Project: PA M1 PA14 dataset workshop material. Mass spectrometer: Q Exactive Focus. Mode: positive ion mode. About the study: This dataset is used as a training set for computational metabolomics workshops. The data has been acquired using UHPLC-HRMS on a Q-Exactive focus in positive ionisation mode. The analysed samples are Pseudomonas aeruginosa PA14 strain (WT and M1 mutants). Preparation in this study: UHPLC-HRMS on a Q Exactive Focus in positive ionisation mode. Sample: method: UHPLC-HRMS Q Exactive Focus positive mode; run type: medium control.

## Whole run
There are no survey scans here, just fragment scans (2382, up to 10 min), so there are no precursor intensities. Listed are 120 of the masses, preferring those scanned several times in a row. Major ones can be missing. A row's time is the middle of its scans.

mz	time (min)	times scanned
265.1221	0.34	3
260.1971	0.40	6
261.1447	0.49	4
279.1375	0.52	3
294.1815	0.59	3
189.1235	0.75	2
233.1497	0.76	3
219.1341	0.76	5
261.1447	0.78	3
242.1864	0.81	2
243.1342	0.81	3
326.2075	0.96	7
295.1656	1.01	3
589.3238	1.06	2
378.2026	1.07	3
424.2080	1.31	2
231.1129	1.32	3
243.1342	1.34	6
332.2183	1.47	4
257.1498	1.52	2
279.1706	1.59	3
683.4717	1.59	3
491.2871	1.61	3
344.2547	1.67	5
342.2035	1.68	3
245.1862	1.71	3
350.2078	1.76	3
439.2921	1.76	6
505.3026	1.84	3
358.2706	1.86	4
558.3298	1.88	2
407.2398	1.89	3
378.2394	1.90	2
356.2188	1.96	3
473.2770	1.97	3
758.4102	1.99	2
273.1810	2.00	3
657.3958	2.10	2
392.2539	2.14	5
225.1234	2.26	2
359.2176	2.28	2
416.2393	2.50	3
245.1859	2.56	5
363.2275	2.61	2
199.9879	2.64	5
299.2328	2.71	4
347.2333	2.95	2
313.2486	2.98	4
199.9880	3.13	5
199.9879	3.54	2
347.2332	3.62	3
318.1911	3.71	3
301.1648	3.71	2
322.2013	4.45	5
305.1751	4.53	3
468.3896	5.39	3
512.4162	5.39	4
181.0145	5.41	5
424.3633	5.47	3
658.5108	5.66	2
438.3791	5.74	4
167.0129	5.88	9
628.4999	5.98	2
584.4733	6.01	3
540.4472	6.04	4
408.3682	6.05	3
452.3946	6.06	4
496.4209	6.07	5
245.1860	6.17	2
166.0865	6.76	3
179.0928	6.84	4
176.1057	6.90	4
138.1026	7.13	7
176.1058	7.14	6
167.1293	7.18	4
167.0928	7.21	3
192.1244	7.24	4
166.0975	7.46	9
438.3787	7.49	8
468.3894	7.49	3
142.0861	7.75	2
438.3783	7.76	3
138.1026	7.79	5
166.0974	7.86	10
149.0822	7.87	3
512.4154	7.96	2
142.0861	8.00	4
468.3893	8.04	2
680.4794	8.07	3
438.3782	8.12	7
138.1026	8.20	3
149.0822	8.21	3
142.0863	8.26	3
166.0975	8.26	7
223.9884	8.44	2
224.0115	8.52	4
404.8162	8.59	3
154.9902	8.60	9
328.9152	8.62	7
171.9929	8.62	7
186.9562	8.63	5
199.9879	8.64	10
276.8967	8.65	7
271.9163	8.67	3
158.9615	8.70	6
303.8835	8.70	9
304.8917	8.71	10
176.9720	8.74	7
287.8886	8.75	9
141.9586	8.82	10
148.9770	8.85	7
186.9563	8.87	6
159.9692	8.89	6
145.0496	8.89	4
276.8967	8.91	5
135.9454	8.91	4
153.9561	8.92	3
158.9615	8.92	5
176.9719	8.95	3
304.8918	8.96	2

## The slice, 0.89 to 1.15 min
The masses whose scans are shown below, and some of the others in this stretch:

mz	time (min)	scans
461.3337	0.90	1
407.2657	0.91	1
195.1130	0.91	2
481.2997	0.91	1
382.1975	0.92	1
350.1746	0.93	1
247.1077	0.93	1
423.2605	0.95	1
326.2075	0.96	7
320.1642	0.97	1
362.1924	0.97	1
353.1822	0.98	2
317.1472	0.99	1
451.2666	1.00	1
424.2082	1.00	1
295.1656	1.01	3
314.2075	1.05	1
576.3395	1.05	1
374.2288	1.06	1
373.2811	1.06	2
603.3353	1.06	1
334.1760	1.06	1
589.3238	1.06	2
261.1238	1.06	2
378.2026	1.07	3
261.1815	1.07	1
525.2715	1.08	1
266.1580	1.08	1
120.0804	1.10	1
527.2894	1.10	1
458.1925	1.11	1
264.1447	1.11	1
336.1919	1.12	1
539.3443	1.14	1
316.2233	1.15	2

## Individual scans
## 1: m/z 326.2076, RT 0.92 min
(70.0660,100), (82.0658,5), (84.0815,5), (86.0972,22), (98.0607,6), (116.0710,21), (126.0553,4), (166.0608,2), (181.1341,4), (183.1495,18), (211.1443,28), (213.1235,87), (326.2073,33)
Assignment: [M+H]+ of C16H27N3O4; a weak lead is Ile-Pro-Pro, CCC(C)C(N)C(=O)N1CCCC1C(=O)N1CCCC1C(=O)O or something close to it.
Fragment ions: m/z 326.2073 C16H28N3O4+ precursor; m/z 213.1235 C10H17N2O3+; m/z 211.1443 C11H19N2O2+; m/z 183.1495 C10H19N2O+; m/z 181.1341 C10H17N2O+; m/z 116.0710 C5H10NO2+; m/z 98.0607 C5H8NO+; m/z 86.0972 C5H12N+; m/z 84.0815 C5H10N+; m/z 82.0658 C5H8N+; m/z 70.0660 C4H8N+

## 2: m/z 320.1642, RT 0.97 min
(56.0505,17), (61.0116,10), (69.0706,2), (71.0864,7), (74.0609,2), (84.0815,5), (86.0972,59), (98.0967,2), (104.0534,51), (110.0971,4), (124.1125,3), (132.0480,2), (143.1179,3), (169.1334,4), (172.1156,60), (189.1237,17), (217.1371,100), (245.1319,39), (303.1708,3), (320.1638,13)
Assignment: [M+H]+ of C13H25N3O4S; a weak lead is Met-Leu-Gly, CSCCC(N)C(=O)NC(CC(C)C)C(=O)NCC(=O)O or something close to it. Likely class: Carboxylic acids and derivatives.
Fragment ions: m/z 320.1638 C13H26N3O4S+ precursor; m/z 245.1319 C11H21N2O2S+ (C2H5NO2 lost); m/z 217.1371 C10H21N2OS+; m/z 189.1237 C8H17N2O3+; m/z 172.1156 C9H18NS+; m/z 110.0971 C7H12N+; m/z 104.0534 C4H10NS+; m/z 86.0972 C5H12N+; m/z 84.0815 C5H10N+; m/z 71.0864 C5H11+; m/z 61.0116 C2H5S+; m/z 56.0505 C3H6N+
Ranked candidates for C13H25N3O4S [M+H]+: Met-Leu-Gly, CSCCC(N)C(=O)NC(CC(C)C)C(=O)NCC(=O)O 19%; Met-Ile-Gly, CCC(C)C(NC(=O)C(N)CCSC)C(=O)NCC(=O)O 11%; other 70%

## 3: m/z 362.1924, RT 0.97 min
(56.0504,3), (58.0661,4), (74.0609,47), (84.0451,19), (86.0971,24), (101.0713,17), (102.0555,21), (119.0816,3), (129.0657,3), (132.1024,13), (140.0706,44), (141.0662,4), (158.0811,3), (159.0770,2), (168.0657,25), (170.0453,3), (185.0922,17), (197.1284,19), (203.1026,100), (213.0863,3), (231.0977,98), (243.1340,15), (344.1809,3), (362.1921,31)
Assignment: C15H28N3O7+; most likely C15H27N3O7 as [M+H]+. No structure assigned.
Fragment ions: m/z 362.1921 C15H28N3O7+ precursor; m/z 243.1340 C11H19N2O4+; m/z 231.0977 C9H15N2O5+; m/z 203.1026 C8H15N2O4+; m/z 197.1284 C10H17N2O2+; m/z 185.0922 C8H13N2O3+; m/z 168.0657 C8H10NO3+; m/z 140.0706 C7H10NO2+; m/z 132.1024 C6H14NO2+; m/z 102.0555 C4H8NO2+; m/z 101.0713 C4H9N2O+; m/z 86.0971 C5H12N+; m/z 84.0451 C4H6NO+; m/z 74.0609 C3H8NO+
Ranked candidates for C15H27N3O7 [M+H]+: Thr-Glu-Leu, CC(C)CC(NC(=O)C(CCC(=O)O)NC(=O)C(N)C(C)O)C(=O)O 25%; Thr-Glu-Ile, CCC(C)C(NC(=O)C(CCC(=O)O)NC(=O)C(N)C(C)O)C(=O)O 9%; other 66%

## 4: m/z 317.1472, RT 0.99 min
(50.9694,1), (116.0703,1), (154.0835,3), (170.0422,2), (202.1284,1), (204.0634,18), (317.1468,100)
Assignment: C15H22N2NaO4+; most likely C15H22N2O4 as [M+Na]+. No structure assigned. Likely class: Carboxylic acids and derivatives.
Fragment ions: m/z 317.1468 C15H22N2NaO4+ precursor; m/z 204.0634 C9H11NNaO3+; m/z 170.0422 C5H9NNaO4+; m/z 154.0835 C6H13NNaO2+; m/z 116.0703 C5H10NO2+
Ranked candidates for C15H22N2O4 [M+Na]+: Ile-Tyr, CCC(C)C(N)C(=O)NC(Cc1ccc(O)cc1)C(=O)O 5%; H-Leu-Tyr-OH, CC(C)CC(N)C(=O)NC(Cc1ccc(O)cc1)C(=O)O 5%; other 90%

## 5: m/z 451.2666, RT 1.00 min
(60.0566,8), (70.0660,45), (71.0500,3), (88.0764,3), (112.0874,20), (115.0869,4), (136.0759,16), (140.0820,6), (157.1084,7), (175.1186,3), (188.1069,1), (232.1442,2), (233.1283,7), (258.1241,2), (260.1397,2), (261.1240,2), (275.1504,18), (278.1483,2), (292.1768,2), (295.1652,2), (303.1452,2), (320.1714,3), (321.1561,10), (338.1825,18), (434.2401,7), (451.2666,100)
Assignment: [M+H]+ of C21H34N6O5; a weak lead is Arg-Tyr-Ile, CCC(C)C(NC(=O)C(Cc1ccc(O)cc1)NC(=O)C(N)CCCN=C(N)N)C(=O)O or something close to it.
Fragment ions: m/z 451.2666 C21H35N6O5+ precursor; m/z 434.2401 C21H32N5O5+ (NH3 lost); m/z 338.1825 C15H24N5O4+; m/z 321.1561 C15H21N4O4+; m/z 303.1452 C15H19N4O3+; m/z 295.1652 C15H23N2O4+; m/z 292.1768 C14H22N5O2+; m/z 275.1504 C14H19N4O2+; m/z 261.1240 C14H17N2O3+; m/z 260.1397 C14H18N3O2+; m/z 233.1283 C13H17N2O2+; m/z 175.1186 C6H15N4O2+; m/z 157.1084 C6H13N4O+; m/z 140.0820 C6H10N3O+; m/z 136.0759 C8H10NO+; m/z 115.0869 C5H11N2O+; m/z 112.0874 C5H10N3+; m/z 88.0764 C4H10NO+; m/z 71.0500 C4H7O+; m/z 70.0660 C4H8N+

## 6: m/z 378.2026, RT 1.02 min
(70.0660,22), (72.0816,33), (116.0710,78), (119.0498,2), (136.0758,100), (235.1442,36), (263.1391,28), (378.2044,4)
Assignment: C19H28N3O5+; most likely C19H27N3O5 as [M+H]+. No structure assigned. Likely class: Carboxylic acids and derivatives.
Fragment ions: m/z 378.2044 C19H28N3O5+ precursor; m/z 263.1391 C14H19N2O3+; m/z 235.1442 C13H19N2O2+; m/z 136.0758 C8H10NO+; m/z 116.0710 C5H10NO2+; m/z 72.0816 C4H10N+; m/z 70.0660 C4H8N+
Ranked candidates for C19H27N3O5 [M+H]+: Val-Tyr-Pro, CC(C)C(N)C(=O)NC(Cc1ccc(O)cc1)C(=O)N1CCCC1C(=O)O 27%; Tyr-Val-Pro, CC(C)C(NC(=O)C(N)Cc1ccc(O)cc1)C(=O)N1CCCC1C(=O)O 20%; other 53%

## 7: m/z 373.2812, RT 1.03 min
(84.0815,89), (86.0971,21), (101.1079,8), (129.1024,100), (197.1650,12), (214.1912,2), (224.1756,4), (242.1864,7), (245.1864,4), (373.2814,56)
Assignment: [M+H]+ of C18H36N4O4; a weak lead is Leu-Lys-Leu, CC(C)CC(N)C(=O)NC(CCCCN)C(=O)NC(CC(C)C)C(=O)O or something close to it. Likely class: Polypeptides.
Fragment ions: m/z 373.2814 C18H37N4O4+ precursor; m/z 245.1864 C12H25N2O3+; m/z 242.1864 C12H24N3O2+; m/z 197.1650 C11H21N2O+; m/z 129.1024 C6H13N2O+; m/z 101.1079 C5H13N2+; m/z 86.0971 C5H12N+; m/z 84.0815 C5H10N+

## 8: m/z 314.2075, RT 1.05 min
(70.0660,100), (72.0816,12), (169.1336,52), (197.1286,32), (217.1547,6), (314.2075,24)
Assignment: [M+H]+ of C15H27N3O4; probably Pro-Val-Val, CC(C)C(NC(=O)C(NC(=O)C1CCCN1)C(C)C)C(=O)O or a near isomer. Likely class: Polypeptides.
Fragment ions: m/z 314.2075 C15H28N3O4+ precursor; m/z 217.1547 C10H21N2O3+ (C5H7NO lost); m/z 197.1286 C10H17N2O2+; m/z 169.1336 C9H17N2O+; m/z 72.0816 C4H10N+; m/z 70.0660 C4H8N+

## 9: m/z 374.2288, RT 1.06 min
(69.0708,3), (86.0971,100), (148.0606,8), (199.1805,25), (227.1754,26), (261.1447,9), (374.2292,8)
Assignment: [M+H]+ of C17H31N3O6; a weak lead is Ile-Ile-Glu, CCC(C)C(N)C(=O)NC(C(=O)NC(CCC(=O)O)C(=O)O)C(C)CC or something close to it.
Fragment ions: m/z 374.2292 C17H32N3O6+ precursor; m/z 261.1447 C11H21N2O5+; m/z 227.1754 C12H23N2O2+; m/z 199.1805 C11H23N2O+; m/z 148.0606 C5H10NO4+; m/z 86.0971 C5H12N+
Ranked candidates for C17H31N3O6 [M+H]+: Ile-Ile-Glu, CCC(C)C(N)C(=O)NC(C(=O)NC(CCC(=O)O)C(=O)O)C(C)CC 16%; Leu-Leu-Glu, CC(C)CC(N)C(=O)NC(CC(C)C)C(=O)NC(CCC(=O)O)C(=O)O 10%; Ile-Leu-Glu, CCC(C)C(N)C(=O)NC(CC(C)C)C(=O)NC(CCC(=O)O)C(=O)O 7%; Leu-Ile-Glu, CCC(C)C(NC(=O)C(N)CC(C)C)C(=O)NC(CCC(=O)O)C(=O)O 5%; other 62%

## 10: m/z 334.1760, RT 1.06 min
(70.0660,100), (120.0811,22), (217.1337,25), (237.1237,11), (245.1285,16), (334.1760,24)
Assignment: C17H24N3O4+; most likely C17H23N3O4 as [M+H]+. No structure assigned.
Fragment ions: m/z 334.1760 C17H24N3O4+ precursor; m/z 245.1285 C14H17N2O2+ (C3H7NO2 lost); m/z 237.1237 C12H17N2O3+ (C5H7NO lost); m/z 217.1337 C13H17N2O+; m/z 120.0811 C8H10N+; m/z 70.0660 C4H8N+
Ranked candidates for C17H23N3O4 [M+H]+: Pro-Phe-Ala, CC(NC(=O)C(Cc1ccccc1)NC(=O)C1CCCN1)C(=O)O 43%; Phe-Pro-Ala, CC(NC(=O)C1CCCN1C(=O)C(N)Cc1ccccc1)C(=O)O 6%; O=C(O)CCNC(=O)C(Cc1ccccc1)NC(=O)C1CCCN1 (in silico) 4%; other 47%

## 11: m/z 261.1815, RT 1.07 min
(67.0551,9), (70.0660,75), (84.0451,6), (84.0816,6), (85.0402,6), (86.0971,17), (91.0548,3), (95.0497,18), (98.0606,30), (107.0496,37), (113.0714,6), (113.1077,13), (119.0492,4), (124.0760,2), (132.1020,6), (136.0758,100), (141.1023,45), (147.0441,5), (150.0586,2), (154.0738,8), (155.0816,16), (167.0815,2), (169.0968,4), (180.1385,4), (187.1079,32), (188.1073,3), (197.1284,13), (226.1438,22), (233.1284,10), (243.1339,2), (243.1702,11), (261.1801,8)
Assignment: C12H25N2O4+; most likely C12H24N2O4 as [M+H]+. No structure assigned. Likely class: Carboxylic acids and derivatives.
Fragment ions: m/z 261.1801 C12H25N2O4+ precursor; m/z 243.1702 C12H23N2O3+ (H2O lost); m/z 226.1438 C12H20NO3+ (H2O + NH3 lost); m/z 197.1284 C10H17N2O2+; m/z 187.1079 C8H15N2O3+ (C4H10O lost); m/z 141.1023 C7H13N2O+; m/z 136.0758 C8H10NO+; m/z 132.1020 C6H14NO2+; m/z 119.0492 C8H7O+; m/z 113.1077 C6H13N2+; m/z 113.0714 C5H9N2O+; m/z 107.0496 C7H7O+; m/z 98.0606 C5H8NO+; m/z 95.0497 C6H7O+; m/z 86.0971 C5H12N+; m/z 85.0402 C3H5N2O+; m/z 84.0816 C5H10N+; m/z 84.0451 C4H6NO+; m/z 70.0660 C4H8N+; m/z 67.0551 C5H7+

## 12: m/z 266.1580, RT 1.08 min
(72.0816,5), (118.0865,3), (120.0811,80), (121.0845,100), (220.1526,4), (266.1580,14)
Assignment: Composition C14H21N2O3+; not identified further. The selected precursor is its M+1 isotope peak.

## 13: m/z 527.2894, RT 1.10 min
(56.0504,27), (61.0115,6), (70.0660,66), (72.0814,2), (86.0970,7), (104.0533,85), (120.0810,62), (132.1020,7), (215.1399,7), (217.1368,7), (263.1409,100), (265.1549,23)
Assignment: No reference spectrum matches. No formula scored well. Low-mass fragments fit 132.1020 C6H14NO2+, 120.0810 C8H10N+, 86.0970 C5H12N+.

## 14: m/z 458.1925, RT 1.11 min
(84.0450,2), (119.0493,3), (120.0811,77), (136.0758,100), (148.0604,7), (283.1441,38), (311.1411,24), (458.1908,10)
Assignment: [M+H]+ of C23H27N3O7; probably Phe-Tyr-Glu, NC(Cc1ccccc1)C(=O)NC(Cc1ccc(O)cc1)C(=O)NC(CCC(=O)O)C(=O)O or a near isomer.
Fragment ions: m/z 458.1908 C23H28N3O7+ precursor; m/z 283.1441 C17H19N2O2+; m/z 148.0604 C5H10NO4+; m/z 136.0758 C8H10NO+; m/z 120.0811 C8H10N+

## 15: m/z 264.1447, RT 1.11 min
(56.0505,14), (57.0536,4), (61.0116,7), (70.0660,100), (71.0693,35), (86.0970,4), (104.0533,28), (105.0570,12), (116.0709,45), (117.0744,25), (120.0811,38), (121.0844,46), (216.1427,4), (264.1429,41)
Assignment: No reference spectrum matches. No formula scored well. Low-mass fragments fit 116.0709 C5H10NO2+.

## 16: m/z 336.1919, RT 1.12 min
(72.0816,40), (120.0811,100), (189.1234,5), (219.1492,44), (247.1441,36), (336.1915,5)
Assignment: [M+H]+ of C17H25N3O4; a weak lead is Phe-Ala-Val, CC(NC(=O)C(N)Cc1ccccc1)C(=O)NC(C(=O)O)C(C)C or something close to it.
Fragment ions: m/z 336.1915 C17H26N3O4+ precursor; m/z 247.1441 C14H19N2O2+ (C3H7NO2 lost); m/z 219.1492 C13H19N2O+; m/z 189.1234 C8H17N2O3+; m/z 120.0811 C8H10N+; m/z 72.0816 C4H10N+

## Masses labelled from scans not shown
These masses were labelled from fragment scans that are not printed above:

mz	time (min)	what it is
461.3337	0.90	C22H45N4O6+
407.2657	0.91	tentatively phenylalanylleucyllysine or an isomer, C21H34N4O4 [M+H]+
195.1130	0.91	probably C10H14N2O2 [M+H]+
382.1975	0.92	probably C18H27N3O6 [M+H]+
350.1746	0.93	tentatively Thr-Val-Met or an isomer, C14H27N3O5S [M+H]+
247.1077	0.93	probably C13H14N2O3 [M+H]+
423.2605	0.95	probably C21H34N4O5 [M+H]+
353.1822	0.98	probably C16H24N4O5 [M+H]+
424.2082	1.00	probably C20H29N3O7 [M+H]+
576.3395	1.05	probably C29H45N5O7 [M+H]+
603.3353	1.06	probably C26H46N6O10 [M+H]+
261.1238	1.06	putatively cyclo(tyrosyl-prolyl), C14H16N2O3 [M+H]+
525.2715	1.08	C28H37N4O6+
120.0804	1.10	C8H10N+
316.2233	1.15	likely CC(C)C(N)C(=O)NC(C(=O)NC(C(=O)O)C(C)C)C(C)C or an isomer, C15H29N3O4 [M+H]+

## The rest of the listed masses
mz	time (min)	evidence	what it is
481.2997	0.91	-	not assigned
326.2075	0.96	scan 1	tentatively Ile-Pro-Pro or an isomer, C16H27N3O4 [M+H]+
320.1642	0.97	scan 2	tentatively Met-Leu-Gly or an isomer, C13H25N3O4S [M+H]+
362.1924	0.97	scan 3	probably C15H27N3O7 [M+H]+
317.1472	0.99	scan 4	probably C15H22N2O4 [M+Na]+
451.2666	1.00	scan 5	tentatively Arg-Tyr-Ile or an isomer, C21H34N6O5 [M+H]+
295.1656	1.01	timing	probably [M+H]+ of the molecule that gives 317.1472 (C15H22N2O4)
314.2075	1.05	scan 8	likely Pro-Val-Val or an isomer, C15H27N3O4 [M+H]+
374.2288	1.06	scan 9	tentatively Ile-Ile-Glu or an isomer, C17H31N3O6 [M+H]+
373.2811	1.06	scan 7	tentatively Leu-Lys-Leu or an isomer, C18H36N4O4 [M+H]+
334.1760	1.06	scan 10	probably C17H23N3O4 [M+H]+
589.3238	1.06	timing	probably [2M+H]+ of the molecule that gives 317.1472 (C15H22N2O4)
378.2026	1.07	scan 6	probably C19H27N3O5 [M+H]+
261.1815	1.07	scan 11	probably C12H24N2O4 [M+H]+
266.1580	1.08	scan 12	perhaps an isotope peak of C14H21N2O3+
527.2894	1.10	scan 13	not assigned
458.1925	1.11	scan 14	likely Phe-Tyr-Glu or an isomer, C23H27N3O7 [M+H]+
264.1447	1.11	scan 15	not assigned
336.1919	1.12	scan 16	tentatively Phe-Ala-Val or an isomer, C17H25N3O4 [M+H]+
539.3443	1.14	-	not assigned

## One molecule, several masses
- At 0.99 min, 3 masses probably come from one molecule, C15H22N2O4: 317.1472 [M+Na]+, 295.1656 [M+H]+ and 589.3238 [2M+H]+.